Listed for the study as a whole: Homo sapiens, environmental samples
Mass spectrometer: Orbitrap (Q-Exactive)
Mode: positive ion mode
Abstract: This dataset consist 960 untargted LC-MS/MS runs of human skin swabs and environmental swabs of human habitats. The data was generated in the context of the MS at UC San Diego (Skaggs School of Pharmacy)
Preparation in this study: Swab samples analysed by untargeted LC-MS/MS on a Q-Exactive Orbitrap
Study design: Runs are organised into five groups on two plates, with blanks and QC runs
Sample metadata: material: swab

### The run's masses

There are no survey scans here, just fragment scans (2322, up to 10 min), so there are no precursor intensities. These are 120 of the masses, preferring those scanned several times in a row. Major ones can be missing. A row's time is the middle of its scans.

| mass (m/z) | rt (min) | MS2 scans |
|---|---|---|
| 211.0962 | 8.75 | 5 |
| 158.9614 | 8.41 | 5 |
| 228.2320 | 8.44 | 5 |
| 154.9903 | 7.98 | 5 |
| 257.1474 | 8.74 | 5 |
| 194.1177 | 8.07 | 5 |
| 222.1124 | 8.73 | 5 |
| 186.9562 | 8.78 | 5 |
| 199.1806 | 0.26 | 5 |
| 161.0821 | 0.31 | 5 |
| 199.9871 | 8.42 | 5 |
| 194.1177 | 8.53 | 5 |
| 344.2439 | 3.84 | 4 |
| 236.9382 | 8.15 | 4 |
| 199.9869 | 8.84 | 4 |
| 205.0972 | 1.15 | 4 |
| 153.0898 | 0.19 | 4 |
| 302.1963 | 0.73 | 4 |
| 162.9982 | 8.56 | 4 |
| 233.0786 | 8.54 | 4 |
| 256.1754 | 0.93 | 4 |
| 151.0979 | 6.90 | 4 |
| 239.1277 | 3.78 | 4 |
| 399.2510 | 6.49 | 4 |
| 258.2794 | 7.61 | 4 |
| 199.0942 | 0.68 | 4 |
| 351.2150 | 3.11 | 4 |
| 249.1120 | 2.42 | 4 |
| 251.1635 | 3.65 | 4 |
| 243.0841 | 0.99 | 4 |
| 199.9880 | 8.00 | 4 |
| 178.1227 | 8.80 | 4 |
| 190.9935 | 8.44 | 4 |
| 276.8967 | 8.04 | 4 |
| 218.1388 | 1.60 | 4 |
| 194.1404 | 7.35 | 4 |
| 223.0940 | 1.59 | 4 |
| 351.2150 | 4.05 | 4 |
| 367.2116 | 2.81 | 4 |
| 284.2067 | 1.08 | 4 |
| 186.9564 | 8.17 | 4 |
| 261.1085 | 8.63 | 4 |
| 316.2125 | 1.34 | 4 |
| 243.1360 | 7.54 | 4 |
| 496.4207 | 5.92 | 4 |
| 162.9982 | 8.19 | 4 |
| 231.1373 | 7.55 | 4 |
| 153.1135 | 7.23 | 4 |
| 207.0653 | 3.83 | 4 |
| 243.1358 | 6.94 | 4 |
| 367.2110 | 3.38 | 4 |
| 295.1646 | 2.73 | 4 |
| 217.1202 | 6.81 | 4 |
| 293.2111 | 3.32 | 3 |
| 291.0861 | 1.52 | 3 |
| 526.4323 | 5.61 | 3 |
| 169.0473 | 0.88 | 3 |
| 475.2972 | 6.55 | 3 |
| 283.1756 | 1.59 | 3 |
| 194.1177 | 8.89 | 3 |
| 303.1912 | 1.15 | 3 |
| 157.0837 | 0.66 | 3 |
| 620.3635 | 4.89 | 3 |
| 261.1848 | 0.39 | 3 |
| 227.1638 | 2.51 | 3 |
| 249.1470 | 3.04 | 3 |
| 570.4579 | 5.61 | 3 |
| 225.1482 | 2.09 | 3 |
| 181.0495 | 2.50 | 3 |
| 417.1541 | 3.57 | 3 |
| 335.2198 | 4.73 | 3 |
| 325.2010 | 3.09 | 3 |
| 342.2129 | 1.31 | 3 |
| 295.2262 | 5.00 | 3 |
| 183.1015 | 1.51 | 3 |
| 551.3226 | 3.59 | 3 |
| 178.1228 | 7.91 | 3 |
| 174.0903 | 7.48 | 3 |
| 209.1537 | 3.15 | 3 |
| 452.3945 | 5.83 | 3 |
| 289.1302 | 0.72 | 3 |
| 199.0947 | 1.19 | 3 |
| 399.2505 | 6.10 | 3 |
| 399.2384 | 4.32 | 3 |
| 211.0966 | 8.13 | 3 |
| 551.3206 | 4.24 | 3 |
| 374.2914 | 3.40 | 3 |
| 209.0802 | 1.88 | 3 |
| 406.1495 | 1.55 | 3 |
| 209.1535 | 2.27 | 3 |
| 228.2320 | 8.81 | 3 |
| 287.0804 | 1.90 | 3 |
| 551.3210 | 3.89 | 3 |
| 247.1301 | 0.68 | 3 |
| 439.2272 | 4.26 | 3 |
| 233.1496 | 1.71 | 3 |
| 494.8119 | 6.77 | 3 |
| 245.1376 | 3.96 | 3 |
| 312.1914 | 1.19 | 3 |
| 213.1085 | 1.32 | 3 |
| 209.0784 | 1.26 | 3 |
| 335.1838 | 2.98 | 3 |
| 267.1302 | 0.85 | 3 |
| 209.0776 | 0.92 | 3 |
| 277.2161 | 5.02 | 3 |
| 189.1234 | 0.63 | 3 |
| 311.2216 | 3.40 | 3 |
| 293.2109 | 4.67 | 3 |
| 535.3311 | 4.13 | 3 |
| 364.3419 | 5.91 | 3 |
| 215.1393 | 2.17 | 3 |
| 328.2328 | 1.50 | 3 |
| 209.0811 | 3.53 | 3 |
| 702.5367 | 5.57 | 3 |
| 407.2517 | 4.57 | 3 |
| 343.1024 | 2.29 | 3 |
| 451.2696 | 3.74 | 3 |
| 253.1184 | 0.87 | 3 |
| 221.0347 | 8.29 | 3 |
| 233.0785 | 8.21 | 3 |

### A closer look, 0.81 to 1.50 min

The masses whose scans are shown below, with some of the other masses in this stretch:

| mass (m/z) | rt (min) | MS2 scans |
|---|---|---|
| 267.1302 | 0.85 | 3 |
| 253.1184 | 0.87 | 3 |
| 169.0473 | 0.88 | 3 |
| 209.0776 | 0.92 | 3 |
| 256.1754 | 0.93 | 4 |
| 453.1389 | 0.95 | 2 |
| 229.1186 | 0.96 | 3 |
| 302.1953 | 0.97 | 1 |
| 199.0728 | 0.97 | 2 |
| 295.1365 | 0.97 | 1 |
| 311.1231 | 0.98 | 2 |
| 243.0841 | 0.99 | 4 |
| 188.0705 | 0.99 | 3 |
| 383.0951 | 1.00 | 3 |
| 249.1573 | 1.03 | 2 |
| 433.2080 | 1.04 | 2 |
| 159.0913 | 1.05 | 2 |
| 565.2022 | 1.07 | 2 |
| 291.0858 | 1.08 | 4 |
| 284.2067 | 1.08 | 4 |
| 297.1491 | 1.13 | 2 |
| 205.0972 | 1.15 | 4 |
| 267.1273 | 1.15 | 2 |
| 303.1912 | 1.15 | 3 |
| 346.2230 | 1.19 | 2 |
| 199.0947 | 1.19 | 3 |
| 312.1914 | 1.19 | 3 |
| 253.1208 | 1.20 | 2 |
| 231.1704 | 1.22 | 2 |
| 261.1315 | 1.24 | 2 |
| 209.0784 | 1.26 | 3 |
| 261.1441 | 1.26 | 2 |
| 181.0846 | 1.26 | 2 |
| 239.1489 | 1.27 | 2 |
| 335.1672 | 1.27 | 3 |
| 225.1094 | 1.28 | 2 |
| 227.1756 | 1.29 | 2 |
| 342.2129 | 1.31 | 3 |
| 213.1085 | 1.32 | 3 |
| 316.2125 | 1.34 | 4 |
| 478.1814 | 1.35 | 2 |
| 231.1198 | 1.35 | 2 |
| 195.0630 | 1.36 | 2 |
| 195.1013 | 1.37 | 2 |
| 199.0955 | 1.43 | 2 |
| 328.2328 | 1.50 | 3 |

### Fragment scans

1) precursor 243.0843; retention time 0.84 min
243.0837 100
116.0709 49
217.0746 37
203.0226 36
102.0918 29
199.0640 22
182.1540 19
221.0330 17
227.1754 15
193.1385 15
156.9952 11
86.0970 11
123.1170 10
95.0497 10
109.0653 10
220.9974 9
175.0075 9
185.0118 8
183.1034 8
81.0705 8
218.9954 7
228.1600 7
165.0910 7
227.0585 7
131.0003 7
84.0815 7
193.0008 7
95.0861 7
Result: Low-mass fragments fit 84.0815 C5H10N+, 81.0705 C6H9+.

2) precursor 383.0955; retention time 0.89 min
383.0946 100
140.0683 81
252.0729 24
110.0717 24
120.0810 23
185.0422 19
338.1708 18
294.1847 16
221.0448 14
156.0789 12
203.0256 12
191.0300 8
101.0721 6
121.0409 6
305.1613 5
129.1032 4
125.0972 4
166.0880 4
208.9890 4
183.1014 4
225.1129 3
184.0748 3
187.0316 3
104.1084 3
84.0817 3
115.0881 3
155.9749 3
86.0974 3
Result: Low-mass fragments fit 120.0810 C8H10N+, 110.0717 C5H8N3+. Often a marker: 120.0810 (phenylalanine immonium), 110.0717 (histidine immonium); isomers are possible.

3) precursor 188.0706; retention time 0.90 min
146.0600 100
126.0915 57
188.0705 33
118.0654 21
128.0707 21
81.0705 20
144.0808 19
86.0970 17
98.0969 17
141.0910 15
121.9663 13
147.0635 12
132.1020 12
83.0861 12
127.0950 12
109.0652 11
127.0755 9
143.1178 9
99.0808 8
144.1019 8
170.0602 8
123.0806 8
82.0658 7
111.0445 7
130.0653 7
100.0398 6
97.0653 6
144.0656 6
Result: Composition C11H10NO2+; not identified further.

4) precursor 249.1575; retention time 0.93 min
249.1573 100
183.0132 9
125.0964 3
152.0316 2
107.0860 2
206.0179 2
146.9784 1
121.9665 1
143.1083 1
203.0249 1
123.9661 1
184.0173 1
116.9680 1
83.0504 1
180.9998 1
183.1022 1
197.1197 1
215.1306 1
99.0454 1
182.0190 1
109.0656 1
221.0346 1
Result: Composition C12H22N2NaO2+; not identified further. This scan alone may not settle the call.

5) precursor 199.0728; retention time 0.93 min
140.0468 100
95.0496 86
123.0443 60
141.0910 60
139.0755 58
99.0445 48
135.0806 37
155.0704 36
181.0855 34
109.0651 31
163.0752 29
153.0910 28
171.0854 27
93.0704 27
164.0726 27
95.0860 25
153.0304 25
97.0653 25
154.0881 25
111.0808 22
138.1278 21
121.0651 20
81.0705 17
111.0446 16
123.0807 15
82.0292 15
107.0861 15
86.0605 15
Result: Composition C11H12NaO2+; not identified further. Another ion of the same compound would help confirm this.
Peak assignments:
  81.0705 = C6H9+
  93.0704 = C7H9+
  95.0496 = C6H7O+
  95.0860 = C7H11+
  97.0653 = C6H9O+
  99.0445 = C5H7O2+
  107.0861 = C8H11+
  109.0651 = C7H9O+
  111.0446 = C6H7O2+
  111.0808 = C7H11O+
  121.0651 = C8H9O+
  123.0443 = C7H7O2+
  135.0806 = C9H11O+
  139.0755 = C8H11O2+
  153.0304 = C9H6NaO+
  163.0752 = C10H11O2+

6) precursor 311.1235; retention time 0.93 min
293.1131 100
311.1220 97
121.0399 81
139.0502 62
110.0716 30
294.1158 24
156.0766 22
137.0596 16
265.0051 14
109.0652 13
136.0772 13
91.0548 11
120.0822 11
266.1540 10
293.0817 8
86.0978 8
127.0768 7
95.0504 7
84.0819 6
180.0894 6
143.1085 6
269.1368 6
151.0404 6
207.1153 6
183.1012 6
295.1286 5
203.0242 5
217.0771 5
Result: Mass differences fit H2O to 293.1131. Low-mass fragments fit 156.0766 C6H10N3O2+, 139.0502 C6H7N2O2+, 110.0716 C5H8N3+, 109.0652 C7H9O+, 91.0548 C7H7+. Often a marker: 110.0716 (histidine immonium); isomers are possible.

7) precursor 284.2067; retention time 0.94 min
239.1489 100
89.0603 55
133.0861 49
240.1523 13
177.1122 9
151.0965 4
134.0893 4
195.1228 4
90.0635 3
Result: [M+NH4]+ of C12H26O6; best candidate, uncertain: 3,6,9,12,15-Pentaoxaheptadecan-1-ol, CCOCCOCCOCCOCCOCCO. Class: Organooxygen compounds.
Ranked candidates for C12H26O6 [M+NH4]+:
  3,6,9,12,15-Pentaoxaheptadecan-1-ol, CCOCCOCCOCCOCCOCCO 0.55
  none of these 0.45
Peak assignments:
  89.0603 = C4H9O2+
  133.0861 = C6H13O3+
  151.0965 = C6H15O4+
  239.1489 = C10H23O6+

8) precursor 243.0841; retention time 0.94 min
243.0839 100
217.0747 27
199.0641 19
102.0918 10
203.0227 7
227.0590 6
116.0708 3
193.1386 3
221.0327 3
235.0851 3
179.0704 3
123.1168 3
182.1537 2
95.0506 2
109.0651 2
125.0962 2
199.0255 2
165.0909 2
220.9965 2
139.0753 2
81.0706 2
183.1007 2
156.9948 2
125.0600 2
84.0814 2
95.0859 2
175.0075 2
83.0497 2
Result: Composition C9H16NaO6+; not identified further. Another ion of the same compound would help confirm this.

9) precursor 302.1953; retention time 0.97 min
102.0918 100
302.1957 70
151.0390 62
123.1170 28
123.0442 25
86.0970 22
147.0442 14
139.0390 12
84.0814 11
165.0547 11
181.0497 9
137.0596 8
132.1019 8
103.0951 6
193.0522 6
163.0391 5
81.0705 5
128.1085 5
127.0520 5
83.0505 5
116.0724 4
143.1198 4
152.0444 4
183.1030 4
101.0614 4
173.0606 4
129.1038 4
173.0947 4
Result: [M+H]+ of C15H27NO5; best candidate, uncertain: CC1(C)CC(OC(=O)CCC(=O)O)CC(C)(C)N1CCO.
Ranked candidates for C15H27NO5 [M+H]+:
  CC1(C)CC(OC(=O)CCC(=O)O)CC(C)(C)N1CCO 0.69
  none of these 0.31
Peak assignments:
  81.0705 = C6H9+
  84.0814 = C5H10N+
  86.0970 = C5H12N+
  102.0918 = C5H12NO+
  123.0442 = C7H7O2+
  123.1170 = C9H15+
  132.1019 = C6H14NO2+
  137.0596 = C8H9O2+
  139.0390 = C7H7O3+
  147.0442 = C9H7O2+
  151.0390 = C8H7O3+
  163.0391 = C9H7O3+
  165.0547 = C9H9O3+
  302.1957 = C15H28NO5+ precursor

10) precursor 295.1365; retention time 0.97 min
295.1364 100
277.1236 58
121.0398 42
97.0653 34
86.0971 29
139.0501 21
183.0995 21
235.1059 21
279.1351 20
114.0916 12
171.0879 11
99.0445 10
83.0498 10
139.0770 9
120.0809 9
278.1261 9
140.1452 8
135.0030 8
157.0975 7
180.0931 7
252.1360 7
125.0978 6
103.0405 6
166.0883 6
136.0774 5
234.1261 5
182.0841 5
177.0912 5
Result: Low-mass fragments fit 171.0879 C6H11N4O2+, 157.0975 C7H13N2O2+, 139.0501 C6H7N2O2+, 114.0916 C6H12NO+, 99.0445 C5H7O2+, 97.0653 C6H9O+, 86.0971 C5H12N+, 83.0498 C5H7O+. Often a marker: 86.0971 (leucine or isoleucine immonium); isomers are possible.

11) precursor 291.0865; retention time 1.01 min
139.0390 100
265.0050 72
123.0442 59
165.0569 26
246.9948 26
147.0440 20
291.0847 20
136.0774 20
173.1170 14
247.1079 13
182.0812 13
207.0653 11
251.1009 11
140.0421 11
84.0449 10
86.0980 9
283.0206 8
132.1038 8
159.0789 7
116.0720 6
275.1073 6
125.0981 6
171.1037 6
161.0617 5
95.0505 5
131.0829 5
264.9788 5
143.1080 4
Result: Likely epicatechin, Oc1cc(O)c2c(c1)OC(c1ccc(O)c(O)c1)C(O)C2 (C15H14O6, [M+H]+).

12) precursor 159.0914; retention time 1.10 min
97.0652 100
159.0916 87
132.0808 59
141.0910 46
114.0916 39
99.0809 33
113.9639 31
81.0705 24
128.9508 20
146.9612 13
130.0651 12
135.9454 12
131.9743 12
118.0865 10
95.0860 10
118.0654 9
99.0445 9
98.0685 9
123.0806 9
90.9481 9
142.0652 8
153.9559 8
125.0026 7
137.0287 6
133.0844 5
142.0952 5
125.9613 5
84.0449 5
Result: Composition C10H11N2+; not identified further. This scan alone may not settle the call. Much of the strong signal is not assigned to this ion.

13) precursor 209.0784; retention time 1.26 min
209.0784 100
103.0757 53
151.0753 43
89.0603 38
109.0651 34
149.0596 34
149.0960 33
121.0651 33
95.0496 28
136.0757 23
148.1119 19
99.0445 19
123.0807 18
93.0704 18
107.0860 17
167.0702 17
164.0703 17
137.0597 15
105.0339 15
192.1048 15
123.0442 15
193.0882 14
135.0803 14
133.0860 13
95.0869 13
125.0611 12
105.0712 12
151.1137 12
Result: Ion C9H14NaO4+, likely [M+Na]+ of C9H14O4; structure open. This scan alone may not settle the call.
Peak assignments:
  89.0603 = C4H9O2+
  93.0704 = C7H9+
  95.0496 = C6H7O+
  99.0445 = C5H7O2+
  103.0757 = C5H11O2+
  105.0339 = C7H5O+
  107.0860 = C8H11+
  109.0651 = C7H9O+
  121.0651 = C8H9O+
  123.0442 = C7H7O2+
  133.0860 = C6H13O3+
  135.0803 = C9H11O+
  137.0597 = C8H9O2+
  149.0596 = C9H9O2+
  151.0753 = C9H11O2+
  167.0702 = C9H11O3+
  209.0784 = C9H14NaO4+ precursor

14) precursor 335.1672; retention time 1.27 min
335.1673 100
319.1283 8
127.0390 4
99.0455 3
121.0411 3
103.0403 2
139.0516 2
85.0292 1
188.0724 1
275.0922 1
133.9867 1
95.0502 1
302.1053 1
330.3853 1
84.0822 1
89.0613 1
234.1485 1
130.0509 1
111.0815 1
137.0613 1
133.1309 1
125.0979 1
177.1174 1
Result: Composition C13H28NaO8+; not identified further. Another ion of the same compound would help confirm this.

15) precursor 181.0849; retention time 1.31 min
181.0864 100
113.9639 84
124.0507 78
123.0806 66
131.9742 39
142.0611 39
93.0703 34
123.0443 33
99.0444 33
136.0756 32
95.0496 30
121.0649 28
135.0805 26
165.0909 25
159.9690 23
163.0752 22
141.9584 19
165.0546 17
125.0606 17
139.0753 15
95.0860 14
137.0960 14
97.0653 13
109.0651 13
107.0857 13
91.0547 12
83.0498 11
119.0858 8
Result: Ion C10H13O3+, likely [M+H]+ of C10H12O3; structure open.
Peak assignments:
  83.0498 = C5H7O+
  91.0547 = C7H7+
  93.0703 = C7H9+
  95.0496 = C6H7O+
  95.0860 = C7H11+
  97.0653 = C6H9O+
  99.0444 = C5H7O2+
  107.0857 = C8H11+
  109.0651 = C7H9O+
  119.0858 = C9H11+
  121.0649 = C8H9O+
  123.0443 = C7H7O2+
  125.0606 = C7H9O2+
  135.0805 = C9H11O+
  137.0960 = C9H13O+
  139.0753 = C8H11O2+
  163.0752 = C10H11O2+
  165.0546 = C9H9O3+
  181.0864 = C10H13O3+ precursor

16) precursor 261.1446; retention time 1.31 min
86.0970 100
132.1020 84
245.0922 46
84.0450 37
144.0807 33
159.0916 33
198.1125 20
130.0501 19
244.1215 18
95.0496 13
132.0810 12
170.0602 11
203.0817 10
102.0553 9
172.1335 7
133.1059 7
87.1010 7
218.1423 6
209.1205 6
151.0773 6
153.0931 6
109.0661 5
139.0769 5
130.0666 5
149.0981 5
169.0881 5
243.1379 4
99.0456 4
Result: Mass differences fit C5H7NO3 to 132.1020. Low-mass fragments fit 172.1335 C9H18NO2+, 132.1020 C6H14NO2+, 130.0501 C5H8NO3+, 102.0553 C4H8NO2+, 95.0496 C6H7O+, 86.0970 C5H12N+, 84.0450 C4H6NO+. Often a marker: 86.0970 (leucine or isoleucine immonium), 84.0450 (glutamate or glutamine fragment); isomers are possible.

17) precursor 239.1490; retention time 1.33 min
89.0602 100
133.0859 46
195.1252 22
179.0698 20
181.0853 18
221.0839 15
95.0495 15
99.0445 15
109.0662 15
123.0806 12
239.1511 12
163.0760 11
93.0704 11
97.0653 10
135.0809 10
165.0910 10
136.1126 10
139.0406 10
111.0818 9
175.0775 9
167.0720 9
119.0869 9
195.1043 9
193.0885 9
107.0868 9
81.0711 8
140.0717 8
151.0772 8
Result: [M+H]+ of C10H22O6; a weak lead is pentaethylene glycol, OCCOCCOCCOCCOCCO or something close to it.
Ranked candidates for C10H22O6 [M+H]+:
  pentaethylene glycol, OCCOCCOCCOCCOCCO 0.43
  none of these 0.57
Peak assignments:
  89.0602 = C4H9O2+
  93.0704 = C7H9+
  95.0495 = C6H7O+
  97.0653 = C6H9O+
  99.0445 = C5H7O2+
  133.0859 = C6H13O3+
  135.0809 = C9H11O+
  239.1511 = C10H23O6+ precursor

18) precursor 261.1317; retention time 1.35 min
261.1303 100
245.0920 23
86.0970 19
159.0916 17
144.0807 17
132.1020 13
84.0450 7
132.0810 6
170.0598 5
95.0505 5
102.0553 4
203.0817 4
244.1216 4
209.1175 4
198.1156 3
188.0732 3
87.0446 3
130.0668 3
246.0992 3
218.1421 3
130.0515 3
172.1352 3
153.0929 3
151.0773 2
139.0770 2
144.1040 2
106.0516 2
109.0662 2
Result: Appears at about the same time as scan 17, and the two masses fit one molecule, C10H22O6, as [M+H]+ there and [M+Na]+ here. Without that clue: Low-mass fragments fit 132.1020 C6H14NO2+, 132.0810 C9H10N+, 102.0553 C4H8NO2+, 86.0970 C5H12N+, 84.0450 C4H6NO+. Often a marker: 86.0970 (leucine or isoleucine immonium), 84.0450 (glutamate or glutamine fragment); isomers are possible.

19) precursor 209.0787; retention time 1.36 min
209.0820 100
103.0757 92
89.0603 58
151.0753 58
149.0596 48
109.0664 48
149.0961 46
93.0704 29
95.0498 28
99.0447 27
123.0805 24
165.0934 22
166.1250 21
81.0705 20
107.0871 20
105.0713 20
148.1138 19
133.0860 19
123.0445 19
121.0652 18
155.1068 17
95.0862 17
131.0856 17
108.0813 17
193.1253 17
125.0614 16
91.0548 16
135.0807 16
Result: Low-mass fragments fit 133.0860 C6H13O3+, 103.0757 C5H11O2+, 99.0447 C5H7O2+, 95.0862 C7H11+, 95.0498 C6H7O+, 93.0704 C7H9+, 89.0603 C4H9O2+, 81.0705 C6H9+. Often a marker: 133.0860 (polyethylene glycol unit), 89.0603 (polyethylene glycol unit); isomers are possible.

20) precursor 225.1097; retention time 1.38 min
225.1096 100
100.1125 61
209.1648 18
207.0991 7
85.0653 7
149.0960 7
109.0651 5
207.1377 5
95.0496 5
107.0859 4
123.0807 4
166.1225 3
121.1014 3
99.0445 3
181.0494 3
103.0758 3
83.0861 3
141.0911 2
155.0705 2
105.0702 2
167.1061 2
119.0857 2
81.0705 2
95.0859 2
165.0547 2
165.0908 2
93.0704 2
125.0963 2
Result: Ion formula probably C10H18NaO4+.

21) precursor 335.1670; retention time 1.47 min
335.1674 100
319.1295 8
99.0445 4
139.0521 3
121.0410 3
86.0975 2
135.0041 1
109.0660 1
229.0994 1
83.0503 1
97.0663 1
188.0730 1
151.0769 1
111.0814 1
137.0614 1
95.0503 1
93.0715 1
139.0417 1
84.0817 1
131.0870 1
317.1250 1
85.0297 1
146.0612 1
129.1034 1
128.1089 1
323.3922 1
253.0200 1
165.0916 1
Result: Low-mass fragments fit 165.0916 C10H13O2+, 99.0445 C5H7O2+.

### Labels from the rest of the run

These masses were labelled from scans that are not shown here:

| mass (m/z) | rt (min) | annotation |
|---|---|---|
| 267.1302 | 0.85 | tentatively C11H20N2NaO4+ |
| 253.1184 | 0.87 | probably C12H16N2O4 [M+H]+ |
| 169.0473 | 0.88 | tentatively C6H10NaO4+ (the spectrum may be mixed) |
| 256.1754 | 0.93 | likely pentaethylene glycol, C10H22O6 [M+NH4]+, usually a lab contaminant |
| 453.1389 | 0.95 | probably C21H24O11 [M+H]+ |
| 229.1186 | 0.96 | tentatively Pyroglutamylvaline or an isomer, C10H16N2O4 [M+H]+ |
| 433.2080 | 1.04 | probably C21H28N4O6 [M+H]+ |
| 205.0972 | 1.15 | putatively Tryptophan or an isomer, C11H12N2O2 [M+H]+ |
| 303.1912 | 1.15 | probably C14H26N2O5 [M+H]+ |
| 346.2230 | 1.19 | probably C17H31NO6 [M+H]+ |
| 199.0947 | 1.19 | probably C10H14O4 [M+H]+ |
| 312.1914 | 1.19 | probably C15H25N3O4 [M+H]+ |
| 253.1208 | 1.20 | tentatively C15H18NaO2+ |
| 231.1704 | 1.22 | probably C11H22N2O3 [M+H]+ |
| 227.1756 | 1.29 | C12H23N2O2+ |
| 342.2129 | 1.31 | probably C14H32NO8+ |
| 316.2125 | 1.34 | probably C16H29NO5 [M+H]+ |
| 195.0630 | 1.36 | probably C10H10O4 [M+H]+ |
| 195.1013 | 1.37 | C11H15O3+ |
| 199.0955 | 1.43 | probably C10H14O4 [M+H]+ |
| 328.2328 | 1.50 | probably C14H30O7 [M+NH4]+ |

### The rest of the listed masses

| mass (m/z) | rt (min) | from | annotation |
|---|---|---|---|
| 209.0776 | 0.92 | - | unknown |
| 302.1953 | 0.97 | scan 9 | tentatively CC1(C)CC(OC(=O)CCC(=O)O)CC(C)(C)N1CCO, C15H27NO5 [M+H]+, usually a lab contaminant |
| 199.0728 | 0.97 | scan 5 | probably C11H12NaO2+ |
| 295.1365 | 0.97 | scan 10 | unknown |
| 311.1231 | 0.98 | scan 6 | unknown |
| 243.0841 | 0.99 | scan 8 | probably C9H16NaO6+ |
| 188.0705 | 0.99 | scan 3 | probably C11H10NO2+ |
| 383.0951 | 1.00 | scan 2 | unknown |
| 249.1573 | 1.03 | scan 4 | probably C12H22N2NaO2+ |
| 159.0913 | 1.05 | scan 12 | probably C10H11N2+ (the spectrum may be mixed) |
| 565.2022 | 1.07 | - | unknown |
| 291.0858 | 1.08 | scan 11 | likely epicatechin, C15H14O6 [M+H]+ |
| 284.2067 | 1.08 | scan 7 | tentatively 3,6,9,12,15-Pentaoxaheptadecan-1-ol, C12H26O6 [M+NH4]+, usually a lab contaminant |
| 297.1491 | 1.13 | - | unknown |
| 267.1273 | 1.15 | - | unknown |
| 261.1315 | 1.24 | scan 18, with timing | probably [M+Na]+ of the molecule that gives 239.1489 (tentatively pentaethylene glycol or an isomer), usually a lab contaminant |
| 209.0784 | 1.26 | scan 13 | probably C9H14O4 [M+Na]+ |
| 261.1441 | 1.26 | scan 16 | unknown |
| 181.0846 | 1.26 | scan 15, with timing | probably [M+H-H2O]+ of the molecule that gives 199.0947 (C10H14O4) |
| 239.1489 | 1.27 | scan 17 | tentatively pentaethylene glycol or an isomer, C10H22O6 [M+H]+, usually a lab contaminant |
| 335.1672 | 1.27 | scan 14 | probably C13H28NaO8+ |
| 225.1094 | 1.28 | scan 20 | tentatively C10H18NaO4+ |
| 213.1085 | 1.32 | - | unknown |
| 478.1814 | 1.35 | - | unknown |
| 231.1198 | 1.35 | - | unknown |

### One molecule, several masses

- At 1.19 min, 2 masses probably come from one molecule, C10H14O4: 199.0947 [M+H]+ and 181.0846 [M+H-H2O]+.
- At 1.27 min, 2 masses probably come from one molecule, tentatively pentaethylene glycol or an isomer (C10H22O6), usually a lab contaminant: 239.1489 [M+H]+ and 261.1315 [M+Na]+.